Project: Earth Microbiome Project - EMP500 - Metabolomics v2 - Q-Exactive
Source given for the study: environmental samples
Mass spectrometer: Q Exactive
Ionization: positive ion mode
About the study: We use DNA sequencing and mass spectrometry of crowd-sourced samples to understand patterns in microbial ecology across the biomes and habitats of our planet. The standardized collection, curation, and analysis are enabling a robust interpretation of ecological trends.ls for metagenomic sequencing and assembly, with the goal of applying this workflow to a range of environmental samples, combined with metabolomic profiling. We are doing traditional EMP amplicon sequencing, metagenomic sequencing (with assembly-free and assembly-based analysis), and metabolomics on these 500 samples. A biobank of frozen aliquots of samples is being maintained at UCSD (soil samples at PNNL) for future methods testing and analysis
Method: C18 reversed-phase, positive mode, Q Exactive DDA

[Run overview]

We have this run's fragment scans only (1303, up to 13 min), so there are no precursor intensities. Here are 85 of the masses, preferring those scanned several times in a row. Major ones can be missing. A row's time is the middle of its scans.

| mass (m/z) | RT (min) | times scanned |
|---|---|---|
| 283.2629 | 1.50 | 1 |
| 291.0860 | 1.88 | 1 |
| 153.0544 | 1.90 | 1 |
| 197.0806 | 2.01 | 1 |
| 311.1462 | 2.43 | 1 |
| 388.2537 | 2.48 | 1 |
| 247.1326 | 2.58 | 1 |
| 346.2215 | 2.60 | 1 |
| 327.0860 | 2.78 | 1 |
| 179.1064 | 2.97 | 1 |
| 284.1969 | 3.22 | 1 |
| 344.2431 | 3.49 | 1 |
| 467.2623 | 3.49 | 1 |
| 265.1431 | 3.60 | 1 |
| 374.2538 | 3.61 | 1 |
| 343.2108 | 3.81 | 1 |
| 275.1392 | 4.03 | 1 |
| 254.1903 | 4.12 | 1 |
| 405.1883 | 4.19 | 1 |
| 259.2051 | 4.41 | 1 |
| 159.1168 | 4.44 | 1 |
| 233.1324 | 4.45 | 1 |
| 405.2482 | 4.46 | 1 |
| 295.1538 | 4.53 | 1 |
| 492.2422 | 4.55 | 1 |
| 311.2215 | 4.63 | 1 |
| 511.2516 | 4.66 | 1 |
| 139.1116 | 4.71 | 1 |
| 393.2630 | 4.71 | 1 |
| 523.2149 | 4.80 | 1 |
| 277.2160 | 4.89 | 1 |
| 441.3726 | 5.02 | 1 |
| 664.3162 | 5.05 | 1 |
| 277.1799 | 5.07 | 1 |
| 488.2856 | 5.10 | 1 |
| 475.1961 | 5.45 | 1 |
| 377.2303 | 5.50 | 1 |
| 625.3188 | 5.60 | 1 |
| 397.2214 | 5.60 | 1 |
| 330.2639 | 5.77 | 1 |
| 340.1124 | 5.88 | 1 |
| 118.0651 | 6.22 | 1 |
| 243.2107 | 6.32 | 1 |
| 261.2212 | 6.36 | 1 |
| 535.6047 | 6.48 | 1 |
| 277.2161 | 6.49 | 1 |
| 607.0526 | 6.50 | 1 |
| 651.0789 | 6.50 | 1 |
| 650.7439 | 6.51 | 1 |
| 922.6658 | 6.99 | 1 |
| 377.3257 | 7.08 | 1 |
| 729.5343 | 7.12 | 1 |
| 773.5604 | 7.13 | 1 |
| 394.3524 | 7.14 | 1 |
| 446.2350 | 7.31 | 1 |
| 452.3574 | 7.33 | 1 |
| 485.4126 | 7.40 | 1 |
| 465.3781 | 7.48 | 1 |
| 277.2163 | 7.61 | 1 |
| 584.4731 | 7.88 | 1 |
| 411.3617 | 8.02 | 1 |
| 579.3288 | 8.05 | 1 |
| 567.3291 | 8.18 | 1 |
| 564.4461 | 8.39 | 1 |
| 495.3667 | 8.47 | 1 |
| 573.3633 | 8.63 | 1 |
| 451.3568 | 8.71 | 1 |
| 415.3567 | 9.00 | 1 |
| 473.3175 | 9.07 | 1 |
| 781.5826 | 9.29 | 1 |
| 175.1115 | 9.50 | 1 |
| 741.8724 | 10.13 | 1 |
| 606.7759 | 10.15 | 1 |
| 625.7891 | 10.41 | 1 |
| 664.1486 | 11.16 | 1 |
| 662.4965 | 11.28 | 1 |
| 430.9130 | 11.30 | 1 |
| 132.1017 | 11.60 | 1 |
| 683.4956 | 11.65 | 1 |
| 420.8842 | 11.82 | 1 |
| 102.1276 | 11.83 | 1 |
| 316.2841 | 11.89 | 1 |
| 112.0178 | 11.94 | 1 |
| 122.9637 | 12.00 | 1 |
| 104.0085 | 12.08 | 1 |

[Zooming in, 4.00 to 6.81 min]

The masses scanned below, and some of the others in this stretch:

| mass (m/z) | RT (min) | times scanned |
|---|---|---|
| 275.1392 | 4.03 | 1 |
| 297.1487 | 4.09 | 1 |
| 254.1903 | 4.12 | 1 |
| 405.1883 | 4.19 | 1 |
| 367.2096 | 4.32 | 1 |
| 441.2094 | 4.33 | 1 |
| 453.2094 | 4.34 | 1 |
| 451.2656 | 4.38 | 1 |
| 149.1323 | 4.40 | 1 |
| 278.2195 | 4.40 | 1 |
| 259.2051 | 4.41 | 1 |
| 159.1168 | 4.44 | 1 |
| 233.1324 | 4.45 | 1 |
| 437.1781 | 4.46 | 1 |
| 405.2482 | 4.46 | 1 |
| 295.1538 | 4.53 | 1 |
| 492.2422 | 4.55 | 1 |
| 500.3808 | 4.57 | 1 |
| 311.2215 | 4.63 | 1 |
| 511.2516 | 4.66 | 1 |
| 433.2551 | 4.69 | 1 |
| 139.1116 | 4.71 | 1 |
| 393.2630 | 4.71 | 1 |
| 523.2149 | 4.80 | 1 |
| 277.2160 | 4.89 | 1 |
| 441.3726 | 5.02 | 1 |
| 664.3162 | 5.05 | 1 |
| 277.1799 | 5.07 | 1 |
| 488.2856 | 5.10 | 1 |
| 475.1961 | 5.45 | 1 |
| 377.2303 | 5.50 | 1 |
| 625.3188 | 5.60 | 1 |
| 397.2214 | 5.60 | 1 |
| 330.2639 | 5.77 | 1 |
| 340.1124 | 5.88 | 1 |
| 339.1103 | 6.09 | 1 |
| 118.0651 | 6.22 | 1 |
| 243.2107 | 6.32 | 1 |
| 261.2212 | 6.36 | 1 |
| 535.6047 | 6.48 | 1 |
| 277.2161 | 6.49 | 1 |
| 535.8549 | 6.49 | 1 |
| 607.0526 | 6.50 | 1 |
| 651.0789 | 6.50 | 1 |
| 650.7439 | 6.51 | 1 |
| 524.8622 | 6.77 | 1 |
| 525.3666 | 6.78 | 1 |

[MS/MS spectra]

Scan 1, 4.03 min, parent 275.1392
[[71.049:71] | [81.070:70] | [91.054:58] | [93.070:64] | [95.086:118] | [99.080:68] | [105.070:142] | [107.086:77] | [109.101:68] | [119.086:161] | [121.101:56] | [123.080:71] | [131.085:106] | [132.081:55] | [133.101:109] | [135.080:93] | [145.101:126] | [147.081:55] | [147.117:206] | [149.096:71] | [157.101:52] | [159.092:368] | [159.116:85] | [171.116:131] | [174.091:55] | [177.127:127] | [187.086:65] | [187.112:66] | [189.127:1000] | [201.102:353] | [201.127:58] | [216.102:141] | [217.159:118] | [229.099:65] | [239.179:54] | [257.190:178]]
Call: Ranked ion formulas (unconfirmed): C15H19N2O3+, score 0.52. The first would be C15H18N2O3 as [M+H]+. Assuming C15H19N2O3+: assigned ions: 216.102 C13H14NO2+, 201.127 C14H17O+, 201.102 C12H13N2O+, 189.127 C13H17O+, 187.112 C13H15O+, 187.086 C11H11N2O+, 177.127 C12H17O+, 174.091 C11H12NO+, 171.116 C13H15+, 159.116 C12H15+, 159.092 C10H11N2+, 157.101 C12H13+, 149.096 C10H13O+, 147.117 C11H15+, 147.081 C10H11O+, 145.101 C11H13+, 135.080 C9H11O+, 133.101 C10H13+, 132.081 C9H10N+, 131.085 C10H11+, 123.080 C8H11O+, 121.101 C9H13+, 119.086 C9H11+, 109.101 C8H13+, 107.086 C8H11+, 105.070 C8H9+, 99.080 C6H11O+, 95.086 C7H11+, 93.070 C7H9+, 91.054 C7H7+, 81.070 C6H9+, 71.049 C4H7O+. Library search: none.

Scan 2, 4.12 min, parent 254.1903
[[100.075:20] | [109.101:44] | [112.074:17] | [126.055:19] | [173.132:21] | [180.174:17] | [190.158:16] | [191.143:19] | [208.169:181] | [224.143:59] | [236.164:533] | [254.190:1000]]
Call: Best ion formula, uncertain: C18H24N+. This ion alone may not settle the call.

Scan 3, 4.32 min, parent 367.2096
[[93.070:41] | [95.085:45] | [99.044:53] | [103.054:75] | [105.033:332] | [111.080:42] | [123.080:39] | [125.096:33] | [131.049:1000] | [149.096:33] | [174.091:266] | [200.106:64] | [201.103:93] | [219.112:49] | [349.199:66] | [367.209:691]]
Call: Best ion formula, uncertain: C18H32NaO6+. This scan alone may not settle the call. Confidence 0.58.
Peak assignments: 93.070: C7H9+; 95.085: C7H11+; 99.044: C5H7O2+; 103.054: C8H7+; 105.033: C7H5O+; 111.080: C7H11O+; 131.049: C9H7O+; 367.209: C18H32NaO6+ (precursor)

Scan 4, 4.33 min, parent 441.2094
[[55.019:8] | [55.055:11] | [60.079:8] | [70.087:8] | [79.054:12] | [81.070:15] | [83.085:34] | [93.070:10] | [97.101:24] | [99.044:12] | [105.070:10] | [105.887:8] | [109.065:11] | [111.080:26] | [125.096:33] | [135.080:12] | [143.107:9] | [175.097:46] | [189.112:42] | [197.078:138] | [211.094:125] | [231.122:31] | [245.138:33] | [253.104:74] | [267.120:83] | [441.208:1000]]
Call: Best ion formula, uncertain: C20H34NaO9+.
Peak assignments: 55.019: C3H3O+; 55.055: C4H7+; 79.054: C6H7+; 81.070: C6H9+; 83.085: C6H11+; 93.070: C7H9+; 97.101: C7H13+; 99.044: C5H7O2+; 105.070: C8H9+; 109.065: C7H9O+; 111.080: C7H11O+; 125.096: C8H13O+; 135.080: C9H11O+; 143.107: C8H15O2+; 175.097: C8H15O4+; 189.112: C9H17O4+; 197.078: C8H14NaO4+; 211.094: C9H16NaO4+; 231.122: C11H19O5+; 245.138: C12H21O5+; 253.104: C11H18NaO5+; 267.120: C12H20NaO5+; 441.208: C20H34NaO9+ (precursor)

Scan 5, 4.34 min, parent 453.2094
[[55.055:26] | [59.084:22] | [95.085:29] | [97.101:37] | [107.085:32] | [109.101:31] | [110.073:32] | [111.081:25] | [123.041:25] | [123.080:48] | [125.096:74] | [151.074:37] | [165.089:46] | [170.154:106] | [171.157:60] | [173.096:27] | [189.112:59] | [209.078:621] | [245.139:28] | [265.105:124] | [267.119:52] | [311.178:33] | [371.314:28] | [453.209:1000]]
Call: C21H34NaO9+; most likely C21H34O9 as [M+Na]+. No structure assigned. Confidence 0.86.
Peak assignments: 55.055: C4H7+; 95.085: C7H11+; 97.101: C7H13+; 107.085: C8H11+; 109.101: C8H13+; 111.081: C7H11O+; 123.041: C5H8NaO2+; 123.080: C8H11O+; 125.096: C8H13O+; 165.089: C8H14NaO2+; 173.096: C12H13O+; 189.112: C9H17O4+; 209.078: C9H14NaO4+; 245.139: C12H21O5+; 265.105: C12H18NaO5+; 267.119: C12H20NaO5+; 453.209: C21H34NaO9+ (precursor)

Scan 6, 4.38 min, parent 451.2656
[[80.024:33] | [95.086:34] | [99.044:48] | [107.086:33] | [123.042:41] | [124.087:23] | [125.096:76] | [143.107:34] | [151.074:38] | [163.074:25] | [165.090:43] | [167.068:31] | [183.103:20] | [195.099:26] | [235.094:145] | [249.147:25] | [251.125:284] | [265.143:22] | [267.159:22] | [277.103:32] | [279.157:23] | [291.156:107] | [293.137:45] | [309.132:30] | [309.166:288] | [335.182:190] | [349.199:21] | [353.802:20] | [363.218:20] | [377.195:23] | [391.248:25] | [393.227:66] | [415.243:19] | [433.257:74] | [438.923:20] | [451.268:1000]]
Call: C23H40NaO7+; most likely C23H40O7 as [M+Na]+. No structure assigned. This scan alone may not settle the call. Confidence 0.75.
Peak assignments: 95.086: C7H11+; 99.044: C5H7O2+; 107.086: C8H11+; 123.042: C5H8NaO2+; 125.096: C8H13O+; 143.107: C8H15O2+; 151.074: C7H12NaO2+; 167.068: C7H12NaO3+; 195.099: C9H16NaO3+; 235.094: C11H16NaO4+; 249.147: C13H22NaO3+; 251.125: C12H20NaO4+; 265.143: C15H21O4+; 267.159: C15H23O4+; 279.157: C14H24NaO4+; 291.156: C15H24NaO4+; 293.137: C14H22NaO5+; 309.132: C14H22NaO6+; 309.166: C15H26NaO5+; 335.182: C17H28NaO5+; 349.199: C18H30NaO5+; 391.248: C23H35O5+; 451.268: C23H40NaO7+ (precursor)

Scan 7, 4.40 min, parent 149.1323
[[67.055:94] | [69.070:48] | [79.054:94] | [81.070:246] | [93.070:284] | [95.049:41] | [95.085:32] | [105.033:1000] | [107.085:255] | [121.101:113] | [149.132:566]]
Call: Composition C11H17+; not identified further.

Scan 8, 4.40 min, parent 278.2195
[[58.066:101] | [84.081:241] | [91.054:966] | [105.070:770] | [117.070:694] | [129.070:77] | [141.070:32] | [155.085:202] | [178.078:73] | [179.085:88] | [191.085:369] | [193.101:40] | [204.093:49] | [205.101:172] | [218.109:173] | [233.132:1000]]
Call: Low-mass fragments fit 84.081 C5H10N+, 58.066 C3H8N+. Often a marker: 84.081 (lysine or pipecolate immonium); isomers are possible. Formula: undetermined. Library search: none.

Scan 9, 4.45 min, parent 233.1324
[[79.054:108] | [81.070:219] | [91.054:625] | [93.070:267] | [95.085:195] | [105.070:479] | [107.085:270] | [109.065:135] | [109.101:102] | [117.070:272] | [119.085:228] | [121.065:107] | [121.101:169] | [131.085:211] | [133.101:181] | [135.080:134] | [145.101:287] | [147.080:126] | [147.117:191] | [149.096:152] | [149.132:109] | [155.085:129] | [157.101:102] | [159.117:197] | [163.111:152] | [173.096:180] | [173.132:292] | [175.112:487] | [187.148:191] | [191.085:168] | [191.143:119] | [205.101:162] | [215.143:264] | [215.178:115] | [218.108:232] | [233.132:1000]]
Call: Composition C18H17+; not identified further. This scan alone may not settle the call. Confidence 0.98.
Peak assignments: 79.054: C6H7+; 81.070: C6H9+; 91.054: C7H7+; 93.070: C7H9+; 95.085: C7H11+; 105.070: C8H9+; 107.085: C8H11+; 117.070: C9H9+; 119.085: C9H11+; 131.085: C10H11+; 133.101: C10H13+; 145.101: C11H13+ (C7H4 lost); 155.085: C12H11+ (C6H6 lost); 157.101: C12H13+ (C6H4 lost); 191.085: C15H11+ (C3H6 lost); 205.101: C16H13+ (C2H4 lost); 218.108: C17H14+•; 233.132: C18H17+ (precursor)

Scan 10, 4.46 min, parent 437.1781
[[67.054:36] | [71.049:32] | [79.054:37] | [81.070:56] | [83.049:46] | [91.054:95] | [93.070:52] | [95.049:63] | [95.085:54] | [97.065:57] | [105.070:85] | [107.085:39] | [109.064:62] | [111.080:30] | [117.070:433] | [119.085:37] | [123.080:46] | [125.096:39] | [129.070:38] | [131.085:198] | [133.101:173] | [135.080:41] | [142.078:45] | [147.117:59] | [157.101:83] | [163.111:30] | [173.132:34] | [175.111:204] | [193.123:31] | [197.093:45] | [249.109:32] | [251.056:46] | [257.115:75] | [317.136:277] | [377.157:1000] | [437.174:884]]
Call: Losses from the precursor: C2H4O2 to 377.157. Low-mass fragments fit 157.101 C12H13+, 147.117 C11H15+, 133.101 C10H13+, 131.085 C10H11+, 117.070 C9H9+, 109.064 C7H9O+, 105.070 C8H9+, 97.065 C6H9O+, 95.085 C7H11+, 95.049 C6H7O+, 93.070 C7H9+, 91.054 C7H7+, 81.070 C6H9+. Ranked ion formulas (unconfirmed): C20H30NaO9+, score 0.37. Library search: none.

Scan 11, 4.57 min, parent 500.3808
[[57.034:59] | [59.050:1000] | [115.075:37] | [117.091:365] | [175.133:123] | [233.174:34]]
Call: [M+NH4]+ of C24H50O9, probably PPG (8), CC(O)COC(C)COC(C)COC(C)COC(C)COC(C)COC(C)COC(C)CO. Confidence 0.72.
Candidates for C24H50O9 [M+NH4]+, with the chance of each: PPG (8), CC(O)COC(C)COC(C)COC(C)COC(C)COC(C)COC(C)COC(C)CO 0.72; CC(O)COC(C)COC(C)COC(C)COCC(C)OCC(C)OCC(C)OCC(C)O 0.06; none of these 0.22
Peak assignments: 57.034: C3H5O+; 59.050: C3H7O+; 117.091: C6H13O2+; 175.133: C9H19O3+

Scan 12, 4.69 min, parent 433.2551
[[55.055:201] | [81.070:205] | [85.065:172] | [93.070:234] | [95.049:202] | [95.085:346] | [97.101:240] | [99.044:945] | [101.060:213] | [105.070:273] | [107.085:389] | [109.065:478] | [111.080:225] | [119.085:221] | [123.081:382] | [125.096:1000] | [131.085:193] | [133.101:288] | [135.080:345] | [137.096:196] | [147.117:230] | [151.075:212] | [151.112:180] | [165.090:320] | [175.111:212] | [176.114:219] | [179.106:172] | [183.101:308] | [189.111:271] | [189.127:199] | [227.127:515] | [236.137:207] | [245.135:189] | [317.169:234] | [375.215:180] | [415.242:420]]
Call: Low-mass fragments fit 147.117 C11H15+, 137.096 C9H13O+, 135.080 C9H11O+, 133.101 C10H13+, 131.085 C10H11+, 125.096 C8H13O+, 123.081 C8H11O+, 119.085 C9H11+, 111.080 C7H11O+, 109.065 C7H9O+, 107.085 C8H11+, 105.070 C8H9+, 101.060 C5H9O2+, 99.044 C5H7O2+, 97.101 C7H13+, 95.085 C7H11+, 95.049 C6H7O+, 93.070 C7H9+, 85.065 C5H9O+, 81.070 C6H9+. Ranked ion formulas (unconfirmed): C20H37N2O8+, score 0.12. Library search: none.

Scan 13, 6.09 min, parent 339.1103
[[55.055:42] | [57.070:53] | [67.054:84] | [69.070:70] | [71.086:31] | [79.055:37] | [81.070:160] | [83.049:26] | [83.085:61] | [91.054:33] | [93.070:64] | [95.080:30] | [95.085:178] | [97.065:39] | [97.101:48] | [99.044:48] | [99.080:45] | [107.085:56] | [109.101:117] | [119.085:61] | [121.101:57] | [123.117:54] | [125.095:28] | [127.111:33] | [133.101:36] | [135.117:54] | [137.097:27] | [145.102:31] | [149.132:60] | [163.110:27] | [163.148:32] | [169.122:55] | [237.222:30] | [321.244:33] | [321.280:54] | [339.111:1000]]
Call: Ranked ion formulas (unconfirmed): C13H23O8S+, score 0.84. The first would be C13H22O8S as [M+H]+. Assuming C13H23O8S+: assigned ions: 169.122 C10H17O2+, 163.148 C12H19+, 149.132 C11H17+, 145.102 C11H13+, 137.097 C9H13O+, 135.117 C10H15+, 133.101 C10H13+, 127.111 C8H15O+, 125.095 C8H13O+, 123.117 C9H15+, 121.101 C9H13+, 119.085 C9H11+, 109.101 C8H13+, 107.085 C8H11+, 99.080 C6H11O+, 99.044 C5H7O2+, 97.101 C7H13+, 97.065 C6H9O+, 95.085 C7H11+, 93.070 C7H9+, 91.054 C7H7+, 83.085 C6H11+, 83.049 C5H7O+, 81.070 C6H9+, 79.055 C6H7+, 71.086 C5H11+, 69.070 C5H9+, 67.054 C5H7+, 57.070 C4H9+, 55.055 C4H7+. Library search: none.

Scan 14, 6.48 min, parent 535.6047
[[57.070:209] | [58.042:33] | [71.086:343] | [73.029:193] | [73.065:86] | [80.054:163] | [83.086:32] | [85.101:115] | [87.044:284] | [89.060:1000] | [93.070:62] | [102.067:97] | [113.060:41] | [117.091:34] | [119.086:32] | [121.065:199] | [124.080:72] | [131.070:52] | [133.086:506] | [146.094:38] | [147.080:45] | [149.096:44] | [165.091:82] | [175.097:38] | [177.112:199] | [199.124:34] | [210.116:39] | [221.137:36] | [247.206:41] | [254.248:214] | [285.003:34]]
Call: Low-mass fragments fit 133.086 C6H13O3+, 131.070 C6H11O3+, 121.065 C8H9O+, 93.070 C7H9+, 89.060 C4H9O2+, 87.044 C4H7O2+, 85.101 C6H13+, 73.065 C4H9O+, 73.029 C3H5O2+, 71.086 C5H11+, 57.070 C4H9+. Often a marker: 133.086 (polyethylene glycol unit), 89.060 (polyethylene glycol unit); isomers are possible. Formula: undetermined. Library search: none.

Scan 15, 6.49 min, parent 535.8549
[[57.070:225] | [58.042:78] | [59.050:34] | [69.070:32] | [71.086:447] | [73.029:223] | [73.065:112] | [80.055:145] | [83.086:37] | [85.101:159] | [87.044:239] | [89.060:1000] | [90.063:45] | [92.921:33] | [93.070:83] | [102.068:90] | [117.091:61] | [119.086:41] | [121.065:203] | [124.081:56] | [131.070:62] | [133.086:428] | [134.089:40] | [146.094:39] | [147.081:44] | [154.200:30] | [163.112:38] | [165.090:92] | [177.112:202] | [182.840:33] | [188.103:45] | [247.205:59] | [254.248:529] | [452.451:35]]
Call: Low-mass fragments fit 133.086 C6H13O3+, 131.070 C6H11O3+, 121.065 C8H9O+, 117.091 C6H13O2+, 93.070 C7H9+, 89.060 C4H9O2+, 87.044 C4H7O2+, 85.101 C6H13+, 73.065 C4H9O+, 73.029 C3H5O2+, 71.086 C5H11+, 57.070 C4H9+. Often a marker: 133.086 (polyethylene glycol unit), 89.060 (polyethylene glycol unit); isomers are possible. Formula: undetermined. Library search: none.

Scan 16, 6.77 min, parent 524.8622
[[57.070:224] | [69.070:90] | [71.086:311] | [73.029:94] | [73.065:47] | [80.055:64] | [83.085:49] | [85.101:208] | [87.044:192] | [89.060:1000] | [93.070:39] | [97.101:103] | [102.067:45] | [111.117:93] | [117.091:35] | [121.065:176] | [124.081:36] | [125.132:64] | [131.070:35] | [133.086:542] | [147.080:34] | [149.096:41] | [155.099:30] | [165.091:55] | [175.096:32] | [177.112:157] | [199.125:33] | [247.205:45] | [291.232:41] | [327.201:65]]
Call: Low-mass fragments fit 165.091 C10H13O2+, 133.086 C6H13O3+, 125.132 C9H17+, 121.065 C8H9O+, 111.117 C8H15+, 97.101 C7H13+, 89.060 C4H9O2+, 87.044 C4H7O2+, 85.101 C6H13+, 73.029 C3H5O2+, 71.086 C5H11+, 69.070 C5H9+, 57.070 C4H9+. Often a marker: 133.086 (polyethylene glycol unit), 89.060 (polyethylene glycol unit); isomers are possible. Formula: undetermined. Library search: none.

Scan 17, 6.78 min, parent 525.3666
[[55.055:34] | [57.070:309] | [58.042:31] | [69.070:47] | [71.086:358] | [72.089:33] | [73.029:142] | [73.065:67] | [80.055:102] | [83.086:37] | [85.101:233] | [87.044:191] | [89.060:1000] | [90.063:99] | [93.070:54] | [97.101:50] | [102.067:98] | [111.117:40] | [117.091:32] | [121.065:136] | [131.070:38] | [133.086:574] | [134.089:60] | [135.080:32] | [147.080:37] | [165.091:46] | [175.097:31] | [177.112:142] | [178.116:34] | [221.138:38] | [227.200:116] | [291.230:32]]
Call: Low-mass fragments fit 133.086 C6H13O3+, 121.065 C8H9O+, 93.070 C7H9+, 89.060 C4H9O2+, 87.044 C4H7O2+, 85.101 C6H13+, 73.065 C4H9O+, 73.029 C3H5O2+, 71.086 C5H11+, 57.070 C4H9+. Often a marker: 133.086 (polyethylene glycol unit), 89.060 (polyethylene glycol unit); isomers are possible. Formula: undetermined. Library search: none.

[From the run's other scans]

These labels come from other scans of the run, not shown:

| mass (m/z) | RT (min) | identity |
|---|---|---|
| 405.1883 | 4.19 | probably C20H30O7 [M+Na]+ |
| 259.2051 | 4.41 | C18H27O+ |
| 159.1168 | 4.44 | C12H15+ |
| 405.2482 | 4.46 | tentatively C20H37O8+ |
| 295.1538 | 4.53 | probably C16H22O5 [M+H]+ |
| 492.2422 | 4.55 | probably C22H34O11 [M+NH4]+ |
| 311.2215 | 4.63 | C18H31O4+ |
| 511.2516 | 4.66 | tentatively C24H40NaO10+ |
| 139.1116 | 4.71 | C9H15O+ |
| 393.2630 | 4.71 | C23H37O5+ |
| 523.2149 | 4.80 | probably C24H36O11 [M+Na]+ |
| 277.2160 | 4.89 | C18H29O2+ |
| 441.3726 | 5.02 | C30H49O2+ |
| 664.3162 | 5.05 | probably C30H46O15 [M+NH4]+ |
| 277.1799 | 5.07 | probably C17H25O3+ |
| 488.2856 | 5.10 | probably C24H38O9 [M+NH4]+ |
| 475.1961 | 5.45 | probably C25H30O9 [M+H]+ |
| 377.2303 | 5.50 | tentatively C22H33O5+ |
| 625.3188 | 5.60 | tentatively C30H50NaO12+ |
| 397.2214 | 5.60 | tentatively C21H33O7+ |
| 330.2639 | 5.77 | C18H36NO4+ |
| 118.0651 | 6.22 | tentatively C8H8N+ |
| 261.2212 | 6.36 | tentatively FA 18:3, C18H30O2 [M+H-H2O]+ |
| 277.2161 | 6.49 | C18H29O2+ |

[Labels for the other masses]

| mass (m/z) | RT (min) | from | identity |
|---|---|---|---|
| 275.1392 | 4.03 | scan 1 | unlabelled |
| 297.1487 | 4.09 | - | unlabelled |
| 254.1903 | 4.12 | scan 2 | tentatively C18H24N+ |
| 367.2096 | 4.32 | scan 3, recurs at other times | tentatively C18H32NaO6+ (perhaps background, or a peak's tail) |
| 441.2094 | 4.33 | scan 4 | tentatively C20H34NaO9+ |
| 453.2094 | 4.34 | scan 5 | probably C21H34O9 [M+Na]+ |
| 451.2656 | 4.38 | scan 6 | probably C23H40O7 [M+Na]+ |
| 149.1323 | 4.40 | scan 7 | probably C11H17+ |
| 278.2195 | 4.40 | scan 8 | unlabelled |
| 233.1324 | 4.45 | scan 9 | probably C18H17+ |
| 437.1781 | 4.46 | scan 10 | unlabelled |
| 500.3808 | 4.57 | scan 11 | likely PPG (8), C24H50O9 [M+NH4]+, usually a lab contaminant |
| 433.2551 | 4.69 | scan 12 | unlabelled |
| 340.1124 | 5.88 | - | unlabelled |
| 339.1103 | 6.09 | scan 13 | unlabelled |
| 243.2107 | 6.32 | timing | probably [M+H-2H2O]+ of the molecule that gives 261.2212 (tentatively FA 18:3) |
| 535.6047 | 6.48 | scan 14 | unlabelled |
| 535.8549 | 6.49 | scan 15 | unlabelled |
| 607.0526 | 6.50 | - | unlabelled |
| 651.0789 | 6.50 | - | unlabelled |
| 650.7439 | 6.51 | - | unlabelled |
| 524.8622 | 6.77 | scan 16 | unlabelled |
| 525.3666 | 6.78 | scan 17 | unlabelled |

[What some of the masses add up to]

- At 6.36 min, 2 masses probably come from one molecule, tentatively FA 18:3 (C18H30O2): 261.2212 [M+H-H2O]+ and 243.2107 [M+H-2H2O]+.